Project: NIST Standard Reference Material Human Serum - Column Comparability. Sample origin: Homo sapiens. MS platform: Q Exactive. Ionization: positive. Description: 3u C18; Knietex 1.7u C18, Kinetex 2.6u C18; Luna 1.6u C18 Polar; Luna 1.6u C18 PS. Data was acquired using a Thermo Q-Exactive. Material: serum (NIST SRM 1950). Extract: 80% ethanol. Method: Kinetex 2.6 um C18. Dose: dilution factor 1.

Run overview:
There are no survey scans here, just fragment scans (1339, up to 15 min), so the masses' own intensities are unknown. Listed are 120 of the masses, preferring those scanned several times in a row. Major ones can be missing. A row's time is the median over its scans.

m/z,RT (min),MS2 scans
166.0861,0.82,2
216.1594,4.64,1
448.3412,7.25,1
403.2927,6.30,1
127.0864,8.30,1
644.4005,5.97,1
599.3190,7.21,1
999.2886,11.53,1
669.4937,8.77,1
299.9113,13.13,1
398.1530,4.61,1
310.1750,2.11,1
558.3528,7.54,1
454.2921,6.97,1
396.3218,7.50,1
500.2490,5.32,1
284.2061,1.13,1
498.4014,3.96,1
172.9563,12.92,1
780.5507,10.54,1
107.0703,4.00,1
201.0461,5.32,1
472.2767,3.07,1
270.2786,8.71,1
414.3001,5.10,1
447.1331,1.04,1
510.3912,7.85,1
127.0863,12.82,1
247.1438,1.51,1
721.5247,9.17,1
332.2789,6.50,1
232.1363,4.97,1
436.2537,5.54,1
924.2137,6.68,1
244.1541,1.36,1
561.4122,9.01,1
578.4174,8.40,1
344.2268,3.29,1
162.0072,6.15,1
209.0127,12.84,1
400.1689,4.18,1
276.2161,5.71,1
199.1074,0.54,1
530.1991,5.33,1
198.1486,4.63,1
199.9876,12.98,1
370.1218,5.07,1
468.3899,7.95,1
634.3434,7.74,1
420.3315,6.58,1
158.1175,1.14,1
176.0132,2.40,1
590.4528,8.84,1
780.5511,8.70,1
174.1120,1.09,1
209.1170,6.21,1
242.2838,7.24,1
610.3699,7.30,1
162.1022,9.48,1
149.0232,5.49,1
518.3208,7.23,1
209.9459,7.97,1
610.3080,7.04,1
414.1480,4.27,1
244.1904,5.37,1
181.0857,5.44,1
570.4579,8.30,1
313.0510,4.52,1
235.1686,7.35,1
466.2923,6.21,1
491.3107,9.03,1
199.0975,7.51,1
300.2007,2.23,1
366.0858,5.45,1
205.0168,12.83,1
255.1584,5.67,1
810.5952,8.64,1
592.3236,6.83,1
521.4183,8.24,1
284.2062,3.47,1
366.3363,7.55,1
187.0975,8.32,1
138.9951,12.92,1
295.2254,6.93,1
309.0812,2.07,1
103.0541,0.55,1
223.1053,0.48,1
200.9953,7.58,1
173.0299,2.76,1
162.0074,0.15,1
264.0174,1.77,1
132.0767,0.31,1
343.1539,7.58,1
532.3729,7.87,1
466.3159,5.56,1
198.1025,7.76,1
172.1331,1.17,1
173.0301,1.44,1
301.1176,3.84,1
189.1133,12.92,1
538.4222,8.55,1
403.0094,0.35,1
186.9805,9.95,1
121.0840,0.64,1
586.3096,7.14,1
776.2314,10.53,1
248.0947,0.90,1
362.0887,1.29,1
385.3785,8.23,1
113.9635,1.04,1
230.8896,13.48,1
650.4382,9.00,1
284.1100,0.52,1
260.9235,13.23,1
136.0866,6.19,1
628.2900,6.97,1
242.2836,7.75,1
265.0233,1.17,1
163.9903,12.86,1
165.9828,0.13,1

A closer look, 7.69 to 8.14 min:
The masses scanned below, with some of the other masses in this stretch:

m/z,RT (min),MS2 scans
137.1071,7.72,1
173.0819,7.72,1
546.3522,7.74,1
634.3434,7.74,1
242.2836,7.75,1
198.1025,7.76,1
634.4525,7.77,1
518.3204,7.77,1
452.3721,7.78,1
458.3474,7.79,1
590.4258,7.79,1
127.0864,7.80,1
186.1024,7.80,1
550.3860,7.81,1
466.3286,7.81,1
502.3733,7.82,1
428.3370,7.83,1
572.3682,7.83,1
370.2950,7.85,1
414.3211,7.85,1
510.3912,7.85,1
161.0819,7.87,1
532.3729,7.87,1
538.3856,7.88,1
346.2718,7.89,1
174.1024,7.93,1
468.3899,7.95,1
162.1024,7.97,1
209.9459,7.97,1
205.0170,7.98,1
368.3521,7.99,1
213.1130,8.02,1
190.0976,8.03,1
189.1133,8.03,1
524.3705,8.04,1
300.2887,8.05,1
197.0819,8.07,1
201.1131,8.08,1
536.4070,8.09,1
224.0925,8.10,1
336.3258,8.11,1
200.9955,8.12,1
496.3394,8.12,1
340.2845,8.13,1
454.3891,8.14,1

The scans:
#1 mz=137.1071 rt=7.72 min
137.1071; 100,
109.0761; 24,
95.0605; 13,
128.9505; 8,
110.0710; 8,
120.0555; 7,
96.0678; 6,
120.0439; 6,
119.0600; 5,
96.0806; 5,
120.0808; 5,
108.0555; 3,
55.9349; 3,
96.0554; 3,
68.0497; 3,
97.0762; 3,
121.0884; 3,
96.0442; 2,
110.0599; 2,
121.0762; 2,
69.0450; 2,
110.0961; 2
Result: Losses from the precursor: NH3 to 120.0808, C2H4 to 109.0761, C3H6 to 95.0605. Ion C8H13N2+, likely [M+H]+ of C8H12N2; structure open.
Possible structures for C8H12N2 [M+H]+ (probability): 6% 2,3,5,6-Tetramethylpyrazine, Cc1nc(C)c(C)nc1C | 4% 3,5-dimethyl-1-prop-2-enylpyrazole, C=CCn1nc(C)cc1C | 3% 2-ethyl-3,5-dimethylpyrazine, CCc1ncc(C)nc1C | 87% other

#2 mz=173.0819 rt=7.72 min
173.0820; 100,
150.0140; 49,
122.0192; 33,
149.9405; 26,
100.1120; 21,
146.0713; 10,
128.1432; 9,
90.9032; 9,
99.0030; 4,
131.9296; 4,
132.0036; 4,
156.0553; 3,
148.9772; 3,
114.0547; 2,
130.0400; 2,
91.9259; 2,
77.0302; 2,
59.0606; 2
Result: Losses from the precursor: HCN to 146.0713. By mass alone: 156.0553 C9H6N3+, 146.0713 C8H8N3+. Formula: undetermined. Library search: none.

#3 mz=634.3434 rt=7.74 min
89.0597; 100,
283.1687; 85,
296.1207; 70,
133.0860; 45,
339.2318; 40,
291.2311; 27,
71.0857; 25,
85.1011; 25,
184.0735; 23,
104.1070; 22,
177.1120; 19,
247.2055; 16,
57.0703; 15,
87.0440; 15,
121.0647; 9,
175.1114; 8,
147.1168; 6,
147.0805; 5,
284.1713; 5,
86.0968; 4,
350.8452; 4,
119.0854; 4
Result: By mass alone: 133.0860 C6H13O3+, 104.1070 C5H14NO+, 89.0597 C4H9O2+, 85.1011 C6H13+, 71.0857 C5H11+. Candidate ion formulas, none certain: C30H52NO13+ 0.60. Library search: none.

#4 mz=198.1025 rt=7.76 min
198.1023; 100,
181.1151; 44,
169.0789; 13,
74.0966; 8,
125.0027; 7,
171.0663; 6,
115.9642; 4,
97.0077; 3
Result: By mass alone: 74.0966 C4H12N+. Formula: undetermined. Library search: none.

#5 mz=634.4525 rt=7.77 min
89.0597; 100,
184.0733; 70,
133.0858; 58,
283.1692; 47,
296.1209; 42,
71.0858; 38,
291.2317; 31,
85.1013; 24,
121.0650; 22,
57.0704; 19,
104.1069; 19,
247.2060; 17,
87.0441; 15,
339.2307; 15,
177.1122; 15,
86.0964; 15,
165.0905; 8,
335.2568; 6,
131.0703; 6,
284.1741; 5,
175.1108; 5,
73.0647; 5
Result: By mass alone: 133.0858 C6H13O3+, 121.0650 C8H9O+, 89.0597 C4H9O2+, 85.1013 C6H13+, 71.0858 C5H11+. Formula: undetermined. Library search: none.

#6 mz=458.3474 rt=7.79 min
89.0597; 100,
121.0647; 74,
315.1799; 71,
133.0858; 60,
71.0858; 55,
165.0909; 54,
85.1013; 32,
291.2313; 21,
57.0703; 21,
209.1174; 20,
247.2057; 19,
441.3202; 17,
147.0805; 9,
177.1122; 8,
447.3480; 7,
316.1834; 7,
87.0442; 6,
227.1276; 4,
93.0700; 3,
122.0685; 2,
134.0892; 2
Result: Losses from the precursor: NH3 to 441.3202. Ion C25H48NO6+, likely [M+NH4]+ of C25H44O6; structure open. Likely class: Benzene and substituted derivatives.
Possible structures for C25H44O6 [M+NH4]+ (probability): 28% CCCCCCC(C)(C)c1ccc(OCCOCCOCCOCCOCCO)cc1 | 14% CCCCCCCCCc1ccc(OCCOCCOCCOCCOCCO)cc1 | 58% other

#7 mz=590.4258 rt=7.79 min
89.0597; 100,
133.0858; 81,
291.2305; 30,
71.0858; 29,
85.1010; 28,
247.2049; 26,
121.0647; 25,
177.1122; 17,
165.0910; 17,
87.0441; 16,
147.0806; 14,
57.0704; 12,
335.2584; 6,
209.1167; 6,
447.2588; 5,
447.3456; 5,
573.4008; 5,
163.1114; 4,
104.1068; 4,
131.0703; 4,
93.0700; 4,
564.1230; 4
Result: [M+NH4]+ of C31H56O9; a weak lead is CCCCCCCCCc1ccc(OCCOCCOCCOCCOCCOCCOCCOCCO)cc1 or something close to it. Likely class: Phenol ethers.
Possible structures for C31H56O9 [M+NH4]+ (probability): 21% CCCCCCCCCc1ccc(OCCOCCOCCOCCOCCOCCOCCOCCO)cc1 | 20% CCCCCCC(C)(C)c1ccc(OCCOCCOCCOCCOCCOCCOCCOCCO)cc1 | 59% other

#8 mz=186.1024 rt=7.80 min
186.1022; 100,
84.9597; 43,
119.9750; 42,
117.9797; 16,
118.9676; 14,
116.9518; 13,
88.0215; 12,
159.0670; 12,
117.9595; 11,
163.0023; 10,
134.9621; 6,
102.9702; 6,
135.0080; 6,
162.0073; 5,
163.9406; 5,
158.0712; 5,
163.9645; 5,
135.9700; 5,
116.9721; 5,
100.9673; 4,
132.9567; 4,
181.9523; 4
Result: Likely inorganic or metal-containing ion. This scan alone may not settle the call.

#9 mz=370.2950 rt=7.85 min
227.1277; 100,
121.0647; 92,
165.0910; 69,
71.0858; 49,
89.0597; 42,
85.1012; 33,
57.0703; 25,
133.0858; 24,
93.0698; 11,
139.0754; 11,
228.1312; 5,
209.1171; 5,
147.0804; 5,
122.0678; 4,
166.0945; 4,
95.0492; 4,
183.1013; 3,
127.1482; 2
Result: Ion C21H40NO4+, likely [M+NH4]+ of C21H36O4; structure open. Likely class: Phenol ethers.
Possible structures for C21H36O4 [M+NH4]+ (probability): 29% CCCCCCC(C)(C)c1ccc(OCCOCCOCCO)cc1 | 71% other

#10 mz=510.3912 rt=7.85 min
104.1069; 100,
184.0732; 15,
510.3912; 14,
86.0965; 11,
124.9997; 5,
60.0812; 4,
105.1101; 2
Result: Lipid LPC O-18:0 (C26H56NO6P, [M+H]+), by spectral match.

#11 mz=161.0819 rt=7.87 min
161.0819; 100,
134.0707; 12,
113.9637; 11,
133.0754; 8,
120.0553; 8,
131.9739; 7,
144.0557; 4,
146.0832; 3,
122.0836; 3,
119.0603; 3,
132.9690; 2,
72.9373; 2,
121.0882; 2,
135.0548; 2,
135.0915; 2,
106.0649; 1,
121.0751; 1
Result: Losses from the precursor: NH3 to 144.0557, HCN to 134.0707. The ion is C8H9N4+.

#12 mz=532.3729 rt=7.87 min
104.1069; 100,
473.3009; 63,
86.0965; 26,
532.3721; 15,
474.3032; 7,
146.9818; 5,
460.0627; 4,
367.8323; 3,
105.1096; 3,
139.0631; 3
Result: Comes out with scan 10, and together they fit one molecule, C26H56NO6P, as [M+H]+ there and [M+Na]+ here. [M+Na]+ of LPC O-18:0, C26H56NO6P; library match, given at the level the spectrum supports. Compound class: ether lysophosphatidylcholine.

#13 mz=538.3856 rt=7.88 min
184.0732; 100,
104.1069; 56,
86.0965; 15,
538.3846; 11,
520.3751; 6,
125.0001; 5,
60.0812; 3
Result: Fragments are those of a lysophosphatidylcholine. Mass fits LPC 19:0, C27H56NO7P, as [M+H]+.

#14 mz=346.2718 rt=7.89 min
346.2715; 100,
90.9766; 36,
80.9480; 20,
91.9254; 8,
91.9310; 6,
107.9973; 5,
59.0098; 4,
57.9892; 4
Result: The ion is C20H37NNaO2+. This ion alone may not settle the call.

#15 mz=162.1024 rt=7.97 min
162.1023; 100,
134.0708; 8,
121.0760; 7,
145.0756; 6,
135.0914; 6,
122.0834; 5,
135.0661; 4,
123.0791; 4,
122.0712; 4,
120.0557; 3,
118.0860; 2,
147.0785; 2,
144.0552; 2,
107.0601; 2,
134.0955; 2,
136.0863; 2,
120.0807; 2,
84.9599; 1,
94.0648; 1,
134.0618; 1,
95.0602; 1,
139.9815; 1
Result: The ion is C9H12N3+.

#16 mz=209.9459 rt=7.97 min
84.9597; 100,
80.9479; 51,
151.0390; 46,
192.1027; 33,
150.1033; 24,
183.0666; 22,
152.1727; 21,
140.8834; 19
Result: Likely inorganic or metal-containing ion. This scan alone may not settle the call.

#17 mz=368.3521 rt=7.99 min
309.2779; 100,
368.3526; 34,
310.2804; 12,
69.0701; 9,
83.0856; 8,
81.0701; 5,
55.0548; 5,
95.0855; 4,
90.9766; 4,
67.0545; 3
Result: Losses from the precursor: C3H9N to 309.2779. A weak lead: FA 18:1 ester of choline, C23H46NO2, [M]+.

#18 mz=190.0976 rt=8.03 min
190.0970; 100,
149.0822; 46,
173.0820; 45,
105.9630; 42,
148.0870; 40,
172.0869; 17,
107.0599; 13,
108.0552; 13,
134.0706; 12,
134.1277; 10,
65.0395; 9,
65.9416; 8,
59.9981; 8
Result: Losses from the precursor: H2O to 172.0869, C2H2O to 148.0870. Tentative composition C10H12N3O+.

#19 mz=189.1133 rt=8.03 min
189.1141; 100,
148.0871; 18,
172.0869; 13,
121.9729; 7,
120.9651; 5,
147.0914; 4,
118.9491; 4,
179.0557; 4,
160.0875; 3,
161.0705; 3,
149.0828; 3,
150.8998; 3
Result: The ion is C10H13N4+.

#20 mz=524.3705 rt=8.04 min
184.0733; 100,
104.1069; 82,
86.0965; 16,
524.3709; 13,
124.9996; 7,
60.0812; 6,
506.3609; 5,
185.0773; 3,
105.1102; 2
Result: Lipid: LPC 18:0 (C26H54NO7P, [M+H]+).

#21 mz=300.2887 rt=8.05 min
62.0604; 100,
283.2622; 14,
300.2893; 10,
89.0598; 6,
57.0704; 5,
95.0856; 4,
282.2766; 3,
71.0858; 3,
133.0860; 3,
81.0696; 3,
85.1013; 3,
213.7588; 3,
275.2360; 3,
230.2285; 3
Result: [M+H]+, C18H37NO2, CCCCCCCCCCCCCCCC(=O)NCCO, Palmitoylethanolamide [level 2] Shorthand NAE 16:0. Chain isomers are possible.

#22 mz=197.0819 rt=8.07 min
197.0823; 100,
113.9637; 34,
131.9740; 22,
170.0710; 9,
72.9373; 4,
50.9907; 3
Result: Likely inorganic or metal-containing ion.

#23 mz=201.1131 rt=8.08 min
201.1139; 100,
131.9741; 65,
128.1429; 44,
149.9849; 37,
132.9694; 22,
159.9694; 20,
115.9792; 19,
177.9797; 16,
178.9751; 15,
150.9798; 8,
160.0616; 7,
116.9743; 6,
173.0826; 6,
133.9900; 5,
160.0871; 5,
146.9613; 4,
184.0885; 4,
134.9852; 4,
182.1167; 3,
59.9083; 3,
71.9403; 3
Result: Tentative composition C11H13N4+. This ion alone may not settle the call.

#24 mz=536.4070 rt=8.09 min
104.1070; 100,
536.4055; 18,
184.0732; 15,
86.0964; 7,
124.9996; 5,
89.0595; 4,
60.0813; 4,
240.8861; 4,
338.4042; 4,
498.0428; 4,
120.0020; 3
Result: Likely the lipid LPC O-20:1 (C28H58NO6P, [M+H]+).

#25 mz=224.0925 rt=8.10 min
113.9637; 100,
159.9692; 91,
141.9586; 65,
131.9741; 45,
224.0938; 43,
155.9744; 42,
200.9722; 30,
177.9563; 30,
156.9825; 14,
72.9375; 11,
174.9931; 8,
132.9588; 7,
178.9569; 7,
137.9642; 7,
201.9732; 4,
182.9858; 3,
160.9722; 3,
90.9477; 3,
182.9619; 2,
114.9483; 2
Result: Likely inorganic or metal-containing ion.

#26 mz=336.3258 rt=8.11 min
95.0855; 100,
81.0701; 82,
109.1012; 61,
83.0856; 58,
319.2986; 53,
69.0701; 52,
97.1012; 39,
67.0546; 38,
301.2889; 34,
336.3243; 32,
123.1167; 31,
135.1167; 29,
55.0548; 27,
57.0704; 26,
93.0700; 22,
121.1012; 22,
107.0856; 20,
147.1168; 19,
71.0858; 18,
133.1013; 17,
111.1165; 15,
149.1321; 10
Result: The ion is C22H42NO+.

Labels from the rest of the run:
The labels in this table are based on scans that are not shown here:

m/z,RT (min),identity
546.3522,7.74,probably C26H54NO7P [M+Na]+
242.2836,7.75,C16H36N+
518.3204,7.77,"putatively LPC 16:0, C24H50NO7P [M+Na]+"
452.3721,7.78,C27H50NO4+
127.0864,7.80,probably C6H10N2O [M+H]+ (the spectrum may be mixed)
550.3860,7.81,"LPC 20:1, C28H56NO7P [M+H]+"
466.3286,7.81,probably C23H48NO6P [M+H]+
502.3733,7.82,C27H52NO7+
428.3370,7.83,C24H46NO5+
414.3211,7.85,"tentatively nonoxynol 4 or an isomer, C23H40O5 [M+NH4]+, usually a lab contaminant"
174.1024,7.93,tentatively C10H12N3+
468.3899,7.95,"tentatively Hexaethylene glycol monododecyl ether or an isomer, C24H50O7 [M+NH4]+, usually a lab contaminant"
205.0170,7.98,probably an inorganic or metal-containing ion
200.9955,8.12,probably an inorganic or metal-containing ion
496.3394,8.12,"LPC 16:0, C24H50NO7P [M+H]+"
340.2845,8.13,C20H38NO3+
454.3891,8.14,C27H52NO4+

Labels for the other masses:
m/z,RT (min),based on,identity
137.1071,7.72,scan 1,probably C8H12N2 [M+H]+
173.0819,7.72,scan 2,unassigned
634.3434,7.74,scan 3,unassigned
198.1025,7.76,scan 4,unassigned
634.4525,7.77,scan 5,unassigned
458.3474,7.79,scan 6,probably C25H44O6 [M+NH4]+
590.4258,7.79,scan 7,"tentatively CCCCCCCCCc1ccc(OCCOCCOCCOCCOCCOCCOCCOCCO)cc1 or an isomer, C31H56O9 [M+NH4]+, usually a lab contaminant"
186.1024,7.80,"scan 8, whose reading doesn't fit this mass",unassigned
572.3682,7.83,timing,probably [M+Na]+ of the molecule that gives 550.3860 (LPC 20:1)
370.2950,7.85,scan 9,probably C21H36O4 [M+NH4]+
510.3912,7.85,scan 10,"putatively LPC O-18:0, C26H56NO6P [M+H]+"
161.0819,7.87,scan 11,probably C8H9N4+
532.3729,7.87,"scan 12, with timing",probably [M+Na]+ of the molecule that gives 510.3912 (putatively LPC O-18:0)
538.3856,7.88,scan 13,"LPC 19:0, C27H56NO7P [M+H]+"
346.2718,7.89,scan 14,probably C20H37NNaO2+
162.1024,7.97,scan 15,C9H12N3+
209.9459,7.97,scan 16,probably an inorganic or metal-containing ion
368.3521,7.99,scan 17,"tentatively FA 18:1 ester of choline, C23H46NO2 [M]+"
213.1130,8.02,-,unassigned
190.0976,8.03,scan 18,tentatively C10H12N3O+
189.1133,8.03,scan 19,C10H13N4+
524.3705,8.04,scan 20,"LPC 18:0, C26H54NO7P [M+H]+"
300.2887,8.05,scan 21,"putatively Palmitoylethanolamide or an isomer, C18H37NO2 [M+H]+"
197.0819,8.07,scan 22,probably an inorganic or metal-containing ion
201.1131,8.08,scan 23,tentatively C11H13N4+
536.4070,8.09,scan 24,"likely LPC O-20:1, C28H58NO6P [M+H]+"
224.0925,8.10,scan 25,probably an inorganic or metal-containing ion
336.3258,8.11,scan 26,C22H42NO+

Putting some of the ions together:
- At 7.81 min, 2 masses probably come from one molecule, LPC 20:1 (C28H56NO7P): 550.3860 [M+H]+ and 572.3682 [M+Na]+.
- At 7.85 min, 2 masses probably come from one molecule, putatively LPC O-18:0 (C26H56NO6P): 510.3912 [M+H]+ and 532.3729 [M+Na]+.